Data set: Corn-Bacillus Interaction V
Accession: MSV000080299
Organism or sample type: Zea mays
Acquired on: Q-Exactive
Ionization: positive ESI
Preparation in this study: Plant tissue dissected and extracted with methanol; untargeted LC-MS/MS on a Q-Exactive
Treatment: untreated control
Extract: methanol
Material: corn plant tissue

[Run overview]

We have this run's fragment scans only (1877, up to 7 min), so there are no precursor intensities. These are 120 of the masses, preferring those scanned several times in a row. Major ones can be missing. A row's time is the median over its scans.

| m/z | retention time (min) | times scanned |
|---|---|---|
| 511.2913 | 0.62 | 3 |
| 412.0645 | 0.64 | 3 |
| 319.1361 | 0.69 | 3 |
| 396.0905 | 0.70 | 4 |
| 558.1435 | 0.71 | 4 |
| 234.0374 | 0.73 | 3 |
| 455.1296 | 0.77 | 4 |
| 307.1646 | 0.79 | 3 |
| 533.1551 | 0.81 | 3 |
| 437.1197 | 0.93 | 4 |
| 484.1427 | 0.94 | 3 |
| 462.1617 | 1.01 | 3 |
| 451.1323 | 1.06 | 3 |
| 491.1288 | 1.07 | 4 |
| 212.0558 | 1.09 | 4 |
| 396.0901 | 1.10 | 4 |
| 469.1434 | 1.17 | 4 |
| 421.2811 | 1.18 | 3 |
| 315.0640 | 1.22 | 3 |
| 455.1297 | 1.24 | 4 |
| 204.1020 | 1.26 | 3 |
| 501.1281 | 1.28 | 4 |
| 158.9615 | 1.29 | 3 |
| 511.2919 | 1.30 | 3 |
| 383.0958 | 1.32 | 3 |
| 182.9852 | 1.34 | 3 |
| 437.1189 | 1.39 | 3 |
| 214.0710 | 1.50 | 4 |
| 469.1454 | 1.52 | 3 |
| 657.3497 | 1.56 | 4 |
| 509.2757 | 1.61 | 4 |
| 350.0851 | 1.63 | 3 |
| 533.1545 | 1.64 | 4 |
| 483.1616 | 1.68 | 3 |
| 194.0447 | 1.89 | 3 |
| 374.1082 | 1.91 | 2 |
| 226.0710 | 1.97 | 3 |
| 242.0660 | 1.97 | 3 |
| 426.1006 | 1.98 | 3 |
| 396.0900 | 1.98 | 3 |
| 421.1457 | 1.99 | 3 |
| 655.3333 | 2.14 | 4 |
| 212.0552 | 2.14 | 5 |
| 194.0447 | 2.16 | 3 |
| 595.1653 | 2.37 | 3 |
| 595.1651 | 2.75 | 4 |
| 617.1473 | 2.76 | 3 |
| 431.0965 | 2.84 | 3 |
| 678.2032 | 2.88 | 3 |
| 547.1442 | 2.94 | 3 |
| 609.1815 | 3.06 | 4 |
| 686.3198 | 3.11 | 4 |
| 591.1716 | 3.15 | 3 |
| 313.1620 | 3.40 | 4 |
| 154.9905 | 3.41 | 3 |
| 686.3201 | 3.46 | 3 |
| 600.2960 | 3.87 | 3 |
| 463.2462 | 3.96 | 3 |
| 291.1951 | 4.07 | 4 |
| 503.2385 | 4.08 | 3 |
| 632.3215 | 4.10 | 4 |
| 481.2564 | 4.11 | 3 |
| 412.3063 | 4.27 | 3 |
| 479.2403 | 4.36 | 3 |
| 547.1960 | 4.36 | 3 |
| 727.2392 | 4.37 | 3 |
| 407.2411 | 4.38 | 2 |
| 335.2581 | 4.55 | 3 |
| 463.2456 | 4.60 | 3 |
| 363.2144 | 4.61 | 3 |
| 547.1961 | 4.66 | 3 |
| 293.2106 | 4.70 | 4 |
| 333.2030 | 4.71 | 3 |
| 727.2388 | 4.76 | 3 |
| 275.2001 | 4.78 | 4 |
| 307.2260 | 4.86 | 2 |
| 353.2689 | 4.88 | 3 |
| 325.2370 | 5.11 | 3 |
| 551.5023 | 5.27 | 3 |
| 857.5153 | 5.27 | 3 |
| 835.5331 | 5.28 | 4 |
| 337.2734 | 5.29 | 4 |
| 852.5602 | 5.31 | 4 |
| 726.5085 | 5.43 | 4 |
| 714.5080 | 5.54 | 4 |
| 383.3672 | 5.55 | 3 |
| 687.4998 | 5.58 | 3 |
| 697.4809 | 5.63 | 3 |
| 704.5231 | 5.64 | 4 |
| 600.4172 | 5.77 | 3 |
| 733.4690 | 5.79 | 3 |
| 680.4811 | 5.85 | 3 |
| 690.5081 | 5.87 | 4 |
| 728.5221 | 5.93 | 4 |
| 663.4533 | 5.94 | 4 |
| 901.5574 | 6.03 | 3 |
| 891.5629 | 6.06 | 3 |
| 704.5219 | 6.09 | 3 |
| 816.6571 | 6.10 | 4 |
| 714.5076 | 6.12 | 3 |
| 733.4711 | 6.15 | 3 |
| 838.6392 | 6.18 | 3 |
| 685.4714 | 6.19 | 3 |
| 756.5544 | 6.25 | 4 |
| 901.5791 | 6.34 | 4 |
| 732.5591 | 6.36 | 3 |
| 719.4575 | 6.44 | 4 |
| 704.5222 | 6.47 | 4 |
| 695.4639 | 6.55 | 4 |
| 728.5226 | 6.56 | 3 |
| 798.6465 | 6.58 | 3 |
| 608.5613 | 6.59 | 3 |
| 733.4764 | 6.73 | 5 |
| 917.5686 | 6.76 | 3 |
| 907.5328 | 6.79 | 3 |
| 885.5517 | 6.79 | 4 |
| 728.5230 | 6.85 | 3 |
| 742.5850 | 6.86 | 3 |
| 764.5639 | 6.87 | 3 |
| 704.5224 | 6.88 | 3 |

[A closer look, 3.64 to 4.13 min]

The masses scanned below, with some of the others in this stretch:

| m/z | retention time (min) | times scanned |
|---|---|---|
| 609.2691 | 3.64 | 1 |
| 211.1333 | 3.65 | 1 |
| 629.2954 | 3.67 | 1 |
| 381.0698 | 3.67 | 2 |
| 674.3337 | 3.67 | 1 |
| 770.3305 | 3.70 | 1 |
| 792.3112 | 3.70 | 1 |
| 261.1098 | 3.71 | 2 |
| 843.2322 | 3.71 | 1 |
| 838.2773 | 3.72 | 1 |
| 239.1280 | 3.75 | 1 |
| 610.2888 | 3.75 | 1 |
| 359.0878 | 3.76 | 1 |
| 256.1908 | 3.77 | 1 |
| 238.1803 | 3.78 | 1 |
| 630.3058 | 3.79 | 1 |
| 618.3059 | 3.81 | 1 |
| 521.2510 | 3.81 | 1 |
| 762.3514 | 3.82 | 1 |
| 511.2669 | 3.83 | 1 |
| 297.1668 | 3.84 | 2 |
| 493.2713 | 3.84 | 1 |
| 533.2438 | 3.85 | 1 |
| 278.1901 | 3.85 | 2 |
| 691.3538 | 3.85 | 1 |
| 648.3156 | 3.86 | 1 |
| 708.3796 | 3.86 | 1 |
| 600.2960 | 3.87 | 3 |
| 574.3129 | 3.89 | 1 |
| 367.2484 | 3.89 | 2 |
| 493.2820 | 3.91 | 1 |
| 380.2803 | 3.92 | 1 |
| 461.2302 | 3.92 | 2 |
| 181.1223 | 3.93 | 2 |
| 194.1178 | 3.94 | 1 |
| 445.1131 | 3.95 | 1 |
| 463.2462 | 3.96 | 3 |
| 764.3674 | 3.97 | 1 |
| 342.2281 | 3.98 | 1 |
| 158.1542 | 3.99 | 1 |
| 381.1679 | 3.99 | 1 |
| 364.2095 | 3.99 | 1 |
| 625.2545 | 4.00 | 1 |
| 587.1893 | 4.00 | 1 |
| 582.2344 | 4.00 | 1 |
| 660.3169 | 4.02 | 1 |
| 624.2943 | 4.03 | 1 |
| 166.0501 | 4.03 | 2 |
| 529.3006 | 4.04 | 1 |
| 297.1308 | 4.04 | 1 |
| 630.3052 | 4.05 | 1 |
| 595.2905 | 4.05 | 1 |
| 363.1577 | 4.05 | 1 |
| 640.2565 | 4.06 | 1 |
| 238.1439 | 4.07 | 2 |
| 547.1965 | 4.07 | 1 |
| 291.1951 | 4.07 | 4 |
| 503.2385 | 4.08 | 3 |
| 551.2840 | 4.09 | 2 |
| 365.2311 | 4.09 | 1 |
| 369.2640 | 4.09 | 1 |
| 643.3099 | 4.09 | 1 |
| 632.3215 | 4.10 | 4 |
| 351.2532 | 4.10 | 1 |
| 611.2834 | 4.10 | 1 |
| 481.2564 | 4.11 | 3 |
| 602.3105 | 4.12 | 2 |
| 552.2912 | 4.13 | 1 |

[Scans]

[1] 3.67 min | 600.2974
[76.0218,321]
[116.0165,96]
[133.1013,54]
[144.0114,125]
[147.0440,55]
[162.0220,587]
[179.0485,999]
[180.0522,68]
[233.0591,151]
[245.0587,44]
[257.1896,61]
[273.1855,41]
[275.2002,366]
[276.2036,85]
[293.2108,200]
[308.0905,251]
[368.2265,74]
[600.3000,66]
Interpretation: Assigned product ions: 275.2002 C18H27O2+, 162.0220 C5H8NO3S+, 76.0218 C2H6NS+. Ion formula probably C28H46N3O9S+. Estimated probability 0.64.

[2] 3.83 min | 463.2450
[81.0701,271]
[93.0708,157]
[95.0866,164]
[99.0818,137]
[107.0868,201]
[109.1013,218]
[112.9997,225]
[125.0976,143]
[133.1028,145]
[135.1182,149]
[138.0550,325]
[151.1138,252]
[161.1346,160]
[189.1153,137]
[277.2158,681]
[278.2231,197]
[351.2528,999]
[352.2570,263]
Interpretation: By mass alone: 138.0550 C7H8NO2+, 109.1013 C8H13+, 81.0701 C6H9+.

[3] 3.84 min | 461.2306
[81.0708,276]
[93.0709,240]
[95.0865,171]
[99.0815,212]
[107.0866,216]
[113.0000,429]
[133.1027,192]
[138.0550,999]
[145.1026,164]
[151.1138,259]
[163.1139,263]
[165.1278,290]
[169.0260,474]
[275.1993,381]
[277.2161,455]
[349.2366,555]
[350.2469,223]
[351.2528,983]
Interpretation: By mass alone: 165.1278 C11H17O+, 138.0550 C7H8NO2+.

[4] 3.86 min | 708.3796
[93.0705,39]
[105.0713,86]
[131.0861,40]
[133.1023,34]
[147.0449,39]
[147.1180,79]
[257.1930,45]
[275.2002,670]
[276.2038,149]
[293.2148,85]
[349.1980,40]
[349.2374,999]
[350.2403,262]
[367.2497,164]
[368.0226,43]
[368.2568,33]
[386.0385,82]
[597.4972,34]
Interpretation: Assigned ions: 367.2497 C21H35O5+, 349.2374 C21H33O4+, 275.2002 C18H27O2+. Ion C33H58NO15+, likely [M+NH4]+ of C33H54O15; structure open. Estimated probability 0.94. Class: Fatty Acyls.
Candidates for C33H54O15 [M+NH4]+, with the chance of each: CCC=CCC1C(=O)C=CC1CCCCCCCC(=O)OC(CO)COC1OC(COC2OC(CO)C(O)C(O)C2O)C(O)C(O)C1O 11% | CCC=CCC1C(=O)C=CC1CCCCCCCC(=O)OCC(O)COC1OC(COC2OC(CO)C(O)C(O)C2O)C(O)C(O)C1O (in silico) 4% | other 85%

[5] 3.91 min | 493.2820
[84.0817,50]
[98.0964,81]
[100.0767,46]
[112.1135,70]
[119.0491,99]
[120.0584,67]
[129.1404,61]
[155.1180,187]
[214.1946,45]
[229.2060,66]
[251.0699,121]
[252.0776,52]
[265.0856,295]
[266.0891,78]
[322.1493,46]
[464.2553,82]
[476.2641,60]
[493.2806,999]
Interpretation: Ion C28H37N4O4+, likely [M+H]+ of C28H36N4O4; structure open. A better scan would help confirm this. Estimated probability 0.81.
Candidates for C28H36N4O4 [M+H]+, with the chance of each: O=C1C2c3cc(ccc3OC2c2ccc(O)cc2)C2CC(O)=NCCCN1CCCCNCCCN2 30% | O=C1CC2NCCCCNCCCN(CCCN1)C(=O)C1c3cc2ccc3OC1c1ccc(O)cc1 7% | O=C1CC2NCCCNCCCCN(CCCN1)C(=O)C=Cc1ccc(O)c(c1)Oc1ccc2cc1 6% | O=C1CC2NCCCNCCCCN(CCCN1)C(=O)C1c3c(cccc32)OC1c1ccc(O)cc1 5% | other 52%

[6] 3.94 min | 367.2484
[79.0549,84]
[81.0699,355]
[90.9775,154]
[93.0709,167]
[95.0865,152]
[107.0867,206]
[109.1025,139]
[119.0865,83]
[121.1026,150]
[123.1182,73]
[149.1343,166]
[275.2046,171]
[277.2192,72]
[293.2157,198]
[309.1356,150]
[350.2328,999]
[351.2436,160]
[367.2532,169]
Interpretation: Composition C21H35O5+; not identified further. A better scan would help confirm this. Some main peaks are unassigned, so the spectrum may be mixed.

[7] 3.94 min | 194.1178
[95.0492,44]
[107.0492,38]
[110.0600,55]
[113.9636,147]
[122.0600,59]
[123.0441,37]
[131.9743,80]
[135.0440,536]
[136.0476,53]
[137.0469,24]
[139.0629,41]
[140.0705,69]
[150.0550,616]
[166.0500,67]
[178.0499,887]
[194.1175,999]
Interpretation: Losses from the precursor: C3H9N to 135.0440. Assigned product ions: 150.0550 C8H8NO2+, 140.0705 C7H10NO2+, 135.0440 C8H7O2+, 122.0600 C7H8NO+. Ion C11H16NO2+, likely [M+H]+ of C11H15NO2; structure open. Estimated probability 0.72.

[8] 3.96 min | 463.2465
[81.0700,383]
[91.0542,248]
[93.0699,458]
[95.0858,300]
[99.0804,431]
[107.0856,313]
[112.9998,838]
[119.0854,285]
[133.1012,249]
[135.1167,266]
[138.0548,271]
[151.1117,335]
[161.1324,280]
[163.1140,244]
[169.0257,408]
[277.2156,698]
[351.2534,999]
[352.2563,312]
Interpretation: By mass alone: 151.1117 C10H15O+, 107.0856 C8H11+, 95.0858 C7H11+, 93.0699 C7H9+, 81.0700 C6H9+. Candidate ion formulas, none certain: C22H40O8P+, score 0.44.

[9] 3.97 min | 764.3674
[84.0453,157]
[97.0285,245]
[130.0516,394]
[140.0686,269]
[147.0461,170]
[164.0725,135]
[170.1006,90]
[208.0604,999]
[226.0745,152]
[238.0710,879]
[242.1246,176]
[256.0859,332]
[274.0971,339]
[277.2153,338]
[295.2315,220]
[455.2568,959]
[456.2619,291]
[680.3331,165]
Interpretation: By mass alone: 97.0285 C5H5O2+.

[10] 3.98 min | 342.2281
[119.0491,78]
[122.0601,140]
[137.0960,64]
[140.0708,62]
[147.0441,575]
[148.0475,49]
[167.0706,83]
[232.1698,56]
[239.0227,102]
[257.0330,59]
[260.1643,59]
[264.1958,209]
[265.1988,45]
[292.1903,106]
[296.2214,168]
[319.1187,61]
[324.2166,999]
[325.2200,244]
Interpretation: Losses from the precursor: H2O to 324.2166. By mass alone: 140.0708 C7H10NO2+, 122.0601 C7H8NO+.

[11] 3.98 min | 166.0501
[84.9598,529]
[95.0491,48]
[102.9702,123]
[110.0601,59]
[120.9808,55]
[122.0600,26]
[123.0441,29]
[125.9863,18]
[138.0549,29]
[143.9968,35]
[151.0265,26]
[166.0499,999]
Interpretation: Likely calcium adduct ion: CaC2H12N3O3+. Estimated probability 0.59.

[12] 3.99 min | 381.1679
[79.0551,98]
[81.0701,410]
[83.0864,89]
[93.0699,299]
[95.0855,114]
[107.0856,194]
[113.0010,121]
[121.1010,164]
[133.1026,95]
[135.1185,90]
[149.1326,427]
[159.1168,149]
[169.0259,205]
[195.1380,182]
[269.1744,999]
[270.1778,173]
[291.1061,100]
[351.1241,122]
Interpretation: By mass alone: 149.1326 C11H17+, 121.1010 C9H13+, 107.0856 C8H11+, 93.0699 C7H9+, 81.0701 C6H9+.

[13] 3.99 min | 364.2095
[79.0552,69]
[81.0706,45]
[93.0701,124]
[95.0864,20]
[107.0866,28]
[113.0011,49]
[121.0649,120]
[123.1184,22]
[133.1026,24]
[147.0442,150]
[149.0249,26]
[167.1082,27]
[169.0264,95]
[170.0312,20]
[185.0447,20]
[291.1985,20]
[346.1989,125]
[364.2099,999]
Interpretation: Losses from the precursor: H2O to 346.1989. By mass alone: 121.0649 C8H9O+, 95.0864 C7H11+, 93.0701 C7H9+, 81.0706 C6H9+.

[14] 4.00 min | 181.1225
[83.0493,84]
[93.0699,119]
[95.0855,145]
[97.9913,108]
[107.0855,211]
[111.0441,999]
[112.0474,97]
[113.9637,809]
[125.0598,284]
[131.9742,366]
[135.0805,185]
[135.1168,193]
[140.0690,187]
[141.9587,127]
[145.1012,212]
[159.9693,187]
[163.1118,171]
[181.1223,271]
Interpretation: Losses from the precursor: 2 H2O to 145.1012, CH2O2 to 135.1168, C2H6O to 135.0805, C4H8 to 125.0598. Ion C11H17O2+, likely [M+H]+ of C11H16O2; structure open. Estimated probability 0.76.

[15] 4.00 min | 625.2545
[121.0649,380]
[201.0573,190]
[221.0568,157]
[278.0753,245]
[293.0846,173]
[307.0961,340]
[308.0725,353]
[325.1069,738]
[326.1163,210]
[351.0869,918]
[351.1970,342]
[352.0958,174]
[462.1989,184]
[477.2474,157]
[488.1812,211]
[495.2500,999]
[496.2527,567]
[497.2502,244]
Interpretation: Fragment formulas: 351.1970 C23H27O3+, 351.0869 C20H15O6+, 326.1163 C22H16NO2+, 325.1069 C19H17O5+, 307.0961 C19H15O4+, 121.0649 C8H9O+. Composition C36H37N2O8+; not identified further. Estimated probability 1.00.

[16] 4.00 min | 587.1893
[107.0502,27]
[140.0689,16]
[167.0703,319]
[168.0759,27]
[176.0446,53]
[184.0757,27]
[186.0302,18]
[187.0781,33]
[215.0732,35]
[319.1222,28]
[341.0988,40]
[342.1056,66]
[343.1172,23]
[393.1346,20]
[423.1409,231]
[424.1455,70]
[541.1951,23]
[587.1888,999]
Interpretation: Ion C31H32NaO10+, likely [M+Na]+ of C31H32O10; structure open. Another ion of the same compound would help confirm this. Estimated probability 0.72.

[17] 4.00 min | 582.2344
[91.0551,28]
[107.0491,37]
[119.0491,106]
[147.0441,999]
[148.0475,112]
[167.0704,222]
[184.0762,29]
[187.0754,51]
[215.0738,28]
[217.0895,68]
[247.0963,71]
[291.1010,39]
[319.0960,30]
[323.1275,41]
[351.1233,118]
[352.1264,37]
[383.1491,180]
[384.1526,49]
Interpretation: Elutes with scan 16, and together they fit one molecule, C31H32O10, as [M+Na]+ there and [M+NH4]+ here. That would make the ion C31H36NO10+.

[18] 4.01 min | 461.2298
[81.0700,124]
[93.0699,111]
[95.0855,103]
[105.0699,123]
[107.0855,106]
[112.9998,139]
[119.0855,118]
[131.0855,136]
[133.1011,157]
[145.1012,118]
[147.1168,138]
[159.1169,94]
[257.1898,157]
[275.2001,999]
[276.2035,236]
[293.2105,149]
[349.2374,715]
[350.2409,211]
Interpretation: By mass alone: 147.1168 C11H15+, 133.1011 C10H13+, 131.0855 C10H11+, 105.0699 C8H9+, 81.0700 C6H9+.

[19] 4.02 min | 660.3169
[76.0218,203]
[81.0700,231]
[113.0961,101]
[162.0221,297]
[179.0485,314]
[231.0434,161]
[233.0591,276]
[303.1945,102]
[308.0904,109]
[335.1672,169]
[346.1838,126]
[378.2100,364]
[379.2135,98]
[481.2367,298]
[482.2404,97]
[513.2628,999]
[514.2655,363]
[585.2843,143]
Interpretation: Losses from the precursor: C2H5NO2 to 585.2843. By mass alone: 113.0961 C7H13O+, 81.0700 C6H9+. Candidate ion formulas, none certain: C30H50N3O11S+, score 0.09.

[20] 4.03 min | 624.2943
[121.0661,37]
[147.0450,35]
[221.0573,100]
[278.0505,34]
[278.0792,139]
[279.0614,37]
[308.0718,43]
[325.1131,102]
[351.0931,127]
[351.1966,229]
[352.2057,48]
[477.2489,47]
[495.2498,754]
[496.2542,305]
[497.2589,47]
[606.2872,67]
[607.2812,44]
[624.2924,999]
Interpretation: Losses from the precursor: C5H7NO3 to 495.2498. Ion formula probably C28H47N3NaO9S+. Estimated probability 0.83. Class: Carboxylic acids and derivatives.

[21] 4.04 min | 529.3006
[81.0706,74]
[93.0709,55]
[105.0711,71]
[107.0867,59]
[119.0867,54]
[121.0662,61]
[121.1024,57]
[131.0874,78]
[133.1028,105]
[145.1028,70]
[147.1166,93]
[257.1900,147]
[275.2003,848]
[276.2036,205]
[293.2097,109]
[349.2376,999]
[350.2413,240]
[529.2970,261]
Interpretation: Losses from the precursor: C6H12O6 to 349.2376. Composition C27H45O10+; not identified further. A better scan would help confirm this. Estimated probability 0.93.

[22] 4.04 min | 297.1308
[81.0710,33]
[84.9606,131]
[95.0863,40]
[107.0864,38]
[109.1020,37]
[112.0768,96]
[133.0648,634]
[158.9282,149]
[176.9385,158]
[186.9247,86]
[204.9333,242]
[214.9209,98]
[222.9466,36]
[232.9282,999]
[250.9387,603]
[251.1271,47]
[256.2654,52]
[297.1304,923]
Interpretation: Likely inorganic or metal-containing ion. A better scan would help confirm this. Estimated probability 0.78.

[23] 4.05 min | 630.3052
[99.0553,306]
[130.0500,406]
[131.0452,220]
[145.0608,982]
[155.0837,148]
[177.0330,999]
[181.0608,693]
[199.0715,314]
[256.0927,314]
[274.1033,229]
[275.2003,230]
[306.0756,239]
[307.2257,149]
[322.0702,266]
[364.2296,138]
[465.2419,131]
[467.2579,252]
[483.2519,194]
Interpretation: Fragment formulas: 181.0608 C8H9N2O3+, 145.0608 C5H9N2O3+. Ion formula probably C29H48N3O10S+. Estimated probability 0.63.

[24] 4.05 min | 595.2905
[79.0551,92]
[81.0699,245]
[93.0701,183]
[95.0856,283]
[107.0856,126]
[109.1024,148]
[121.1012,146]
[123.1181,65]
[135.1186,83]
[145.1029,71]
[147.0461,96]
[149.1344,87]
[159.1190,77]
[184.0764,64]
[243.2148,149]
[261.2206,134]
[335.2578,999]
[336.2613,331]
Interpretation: By mass alone: 121.1012 C9H13+, 107.0856 C8H11+, 95.0856 C7H11+, 93.0701 C7H9+, 81.0699 C6H9+.

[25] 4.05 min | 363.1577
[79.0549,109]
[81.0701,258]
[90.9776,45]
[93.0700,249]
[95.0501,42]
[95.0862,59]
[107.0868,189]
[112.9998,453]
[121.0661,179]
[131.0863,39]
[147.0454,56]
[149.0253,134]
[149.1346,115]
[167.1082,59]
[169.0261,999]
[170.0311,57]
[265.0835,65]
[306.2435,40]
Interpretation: By mass alone: 95.0862 C7H11+, 93.0700 C7H9+, 81.0701 C6H9+, 79.0549 C6H7+.

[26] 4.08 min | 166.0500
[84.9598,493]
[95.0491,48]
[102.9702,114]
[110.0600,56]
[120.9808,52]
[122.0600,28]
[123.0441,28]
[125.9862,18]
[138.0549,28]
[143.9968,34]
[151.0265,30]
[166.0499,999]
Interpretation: Likely calcium adduct ion: CaC2H12N3O3+. Estimated probability 0.59.

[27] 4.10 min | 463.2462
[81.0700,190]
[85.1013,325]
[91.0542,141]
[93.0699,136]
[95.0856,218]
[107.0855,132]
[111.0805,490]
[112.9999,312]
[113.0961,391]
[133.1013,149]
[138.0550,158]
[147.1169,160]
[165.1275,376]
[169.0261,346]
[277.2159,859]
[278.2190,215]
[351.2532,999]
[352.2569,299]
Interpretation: By mass alone: 165.1275 C11H17O+, 113.0961 C7H13O+, 111.0805 C7H11O+, 95.0856 C7H11+, 85.1013 C6H13+.

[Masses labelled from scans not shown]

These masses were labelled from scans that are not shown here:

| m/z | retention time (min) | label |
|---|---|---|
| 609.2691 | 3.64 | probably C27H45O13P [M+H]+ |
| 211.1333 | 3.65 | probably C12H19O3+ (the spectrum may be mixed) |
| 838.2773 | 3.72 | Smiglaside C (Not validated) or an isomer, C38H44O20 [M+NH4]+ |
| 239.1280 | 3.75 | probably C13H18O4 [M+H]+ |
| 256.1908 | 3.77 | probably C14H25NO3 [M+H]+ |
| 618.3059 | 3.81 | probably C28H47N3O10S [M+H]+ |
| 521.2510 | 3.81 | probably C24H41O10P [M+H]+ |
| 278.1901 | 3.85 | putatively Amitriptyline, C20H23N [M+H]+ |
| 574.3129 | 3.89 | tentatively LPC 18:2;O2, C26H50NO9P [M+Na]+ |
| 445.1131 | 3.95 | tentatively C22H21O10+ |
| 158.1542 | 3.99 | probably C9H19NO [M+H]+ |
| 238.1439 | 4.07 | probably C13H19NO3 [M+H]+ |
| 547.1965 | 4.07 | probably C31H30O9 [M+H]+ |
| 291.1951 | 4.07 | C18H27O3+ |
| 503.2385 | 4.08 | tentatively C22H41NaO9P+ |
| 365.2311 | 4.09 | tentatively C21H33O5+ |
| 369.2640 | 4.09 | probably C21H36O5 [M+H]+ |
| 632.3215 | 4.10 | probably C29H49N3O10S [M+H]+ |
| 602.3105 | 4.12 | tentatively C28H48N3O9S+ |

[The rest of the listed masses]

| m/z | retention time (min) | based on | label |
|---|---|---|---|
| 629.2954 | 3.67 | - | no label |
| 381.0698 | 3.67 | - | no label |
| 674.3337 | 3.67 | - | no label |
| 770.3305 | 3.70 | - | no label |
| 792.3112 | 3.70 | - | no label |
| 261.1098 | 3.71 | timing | probably [M+Na]+ of the molecule that gives 239.1280 (C13H18O4) |
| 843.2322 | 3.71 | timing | probably [M+Na]+ of the molecule that gives 838.2773 (Smiglaside C (Not validated) or an isomer) |
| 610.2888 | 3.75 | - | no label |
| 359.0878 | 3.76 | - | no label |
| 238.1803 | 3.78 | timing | probably [M+H-H2O]+ of the molecule that gives 256.1908 (C14H25NO3) |
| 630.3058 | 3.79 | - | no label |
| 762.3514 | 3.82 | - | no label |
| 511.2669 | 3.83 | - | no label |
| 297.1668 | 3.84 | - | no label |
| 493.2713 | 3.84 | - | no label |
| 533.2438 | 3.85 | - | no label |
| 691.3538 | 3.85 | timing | probably [M+H]+ of the molecule that gives 708.3796 (C33H54O15) |
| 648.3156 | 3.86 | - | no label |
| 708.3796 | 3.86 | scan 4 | probably C33H54O15 [M+NH4]+ |
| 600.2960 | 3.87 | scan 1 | tentatively C28H46N3O9S+ |
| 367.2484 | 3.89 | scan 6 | probably C21H35O5+ (the spectrum may be mixed) |
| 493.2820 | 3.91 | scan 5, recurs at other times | probably C28H36N4O4 [M+H]+ (perhaps background, or a peak's tail) |
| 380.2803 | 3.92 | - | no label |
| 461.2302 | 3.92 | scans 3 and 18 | no label |
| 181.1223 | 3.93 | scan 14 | probably C11H16O2 [M+H]+ |
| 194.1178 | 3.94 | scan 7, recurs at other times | probably C11H15NO2 [M+H]+ (perhaps background, or a peak's tail) |
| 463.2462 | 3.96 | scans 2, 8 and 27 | no label |
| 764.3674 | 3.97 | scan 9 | no label |
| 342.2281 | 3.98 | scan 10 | no label |
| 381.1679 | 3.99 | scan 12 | no label |
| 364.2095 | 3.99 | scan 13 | no label |
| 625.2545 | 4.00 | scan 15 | C36H37N2O8+ |
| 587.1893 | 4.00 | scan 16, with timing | probably [M+Na]+ of the molecule that gives 582.2344 (C31H32O10) |
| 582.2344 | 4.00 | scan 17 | probably C31H32O10 [M+NH4]+ |
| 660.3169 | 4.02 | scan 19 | no label |
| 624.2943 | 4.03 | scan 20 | tentatively C28H47N3NaO9S+ |
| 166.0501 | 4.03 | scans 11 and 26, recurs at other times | probably a calcium adduct ion (perhaps background, or a peak's tail) |
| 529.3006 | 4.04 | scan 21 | probably C27H45O10+ |
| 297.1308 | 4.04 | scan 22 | probably an inorganic or metal-containing ion |
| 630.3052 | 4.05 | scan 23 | tentatively C29H48N3O10S+ |
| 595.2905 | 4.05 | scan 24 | no label |
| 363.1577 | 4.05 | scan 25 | no label |
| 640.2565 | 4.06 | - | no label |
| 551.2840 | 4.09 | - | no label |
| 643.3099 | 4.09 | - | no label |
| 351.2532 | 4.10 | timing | probably [M+H-H2O]+ of the molecule that gives 369.2640 (C21H36O5) |
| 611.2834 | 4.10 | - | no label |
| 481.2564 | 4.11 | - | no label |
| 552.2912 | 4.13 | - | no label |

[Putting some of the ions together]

- At 3.72 min, 2 masses probably come from one molecule, Smiglaside C (Not validated) or an isomer (C38H44O20): 838.2773 [M+NH4]+ and 843.2322 [M+Na]+.
- At 3.75 min, 2 masses probably come from one molecule, C13H18O4: 239.1280 [M+H]+ and 261.1098 [M+Na]+.
- At 3.77 min, 2 masses probably come from one molecule, C14H25NO3: 256.1908 [M+H]+ and 238.1803 [M+H-H2O]+.
- At 3.86 min, 2 masses probably come from one molecule, C33H54O15: 708.3796 [M+NH4]+ and 691.3538 [M+H]+.
- At 4.00 min, 2 masses probably come from one molecule, C31H32O10: 582.2344 [M+NH4]+ and 587.1893 [M+Na]+.
- At 4.09 min, 2 masses probably come from one molecule, C21H36O5: 369.2640 [M+H]+ and 351.2532 [M+H-H2O]+.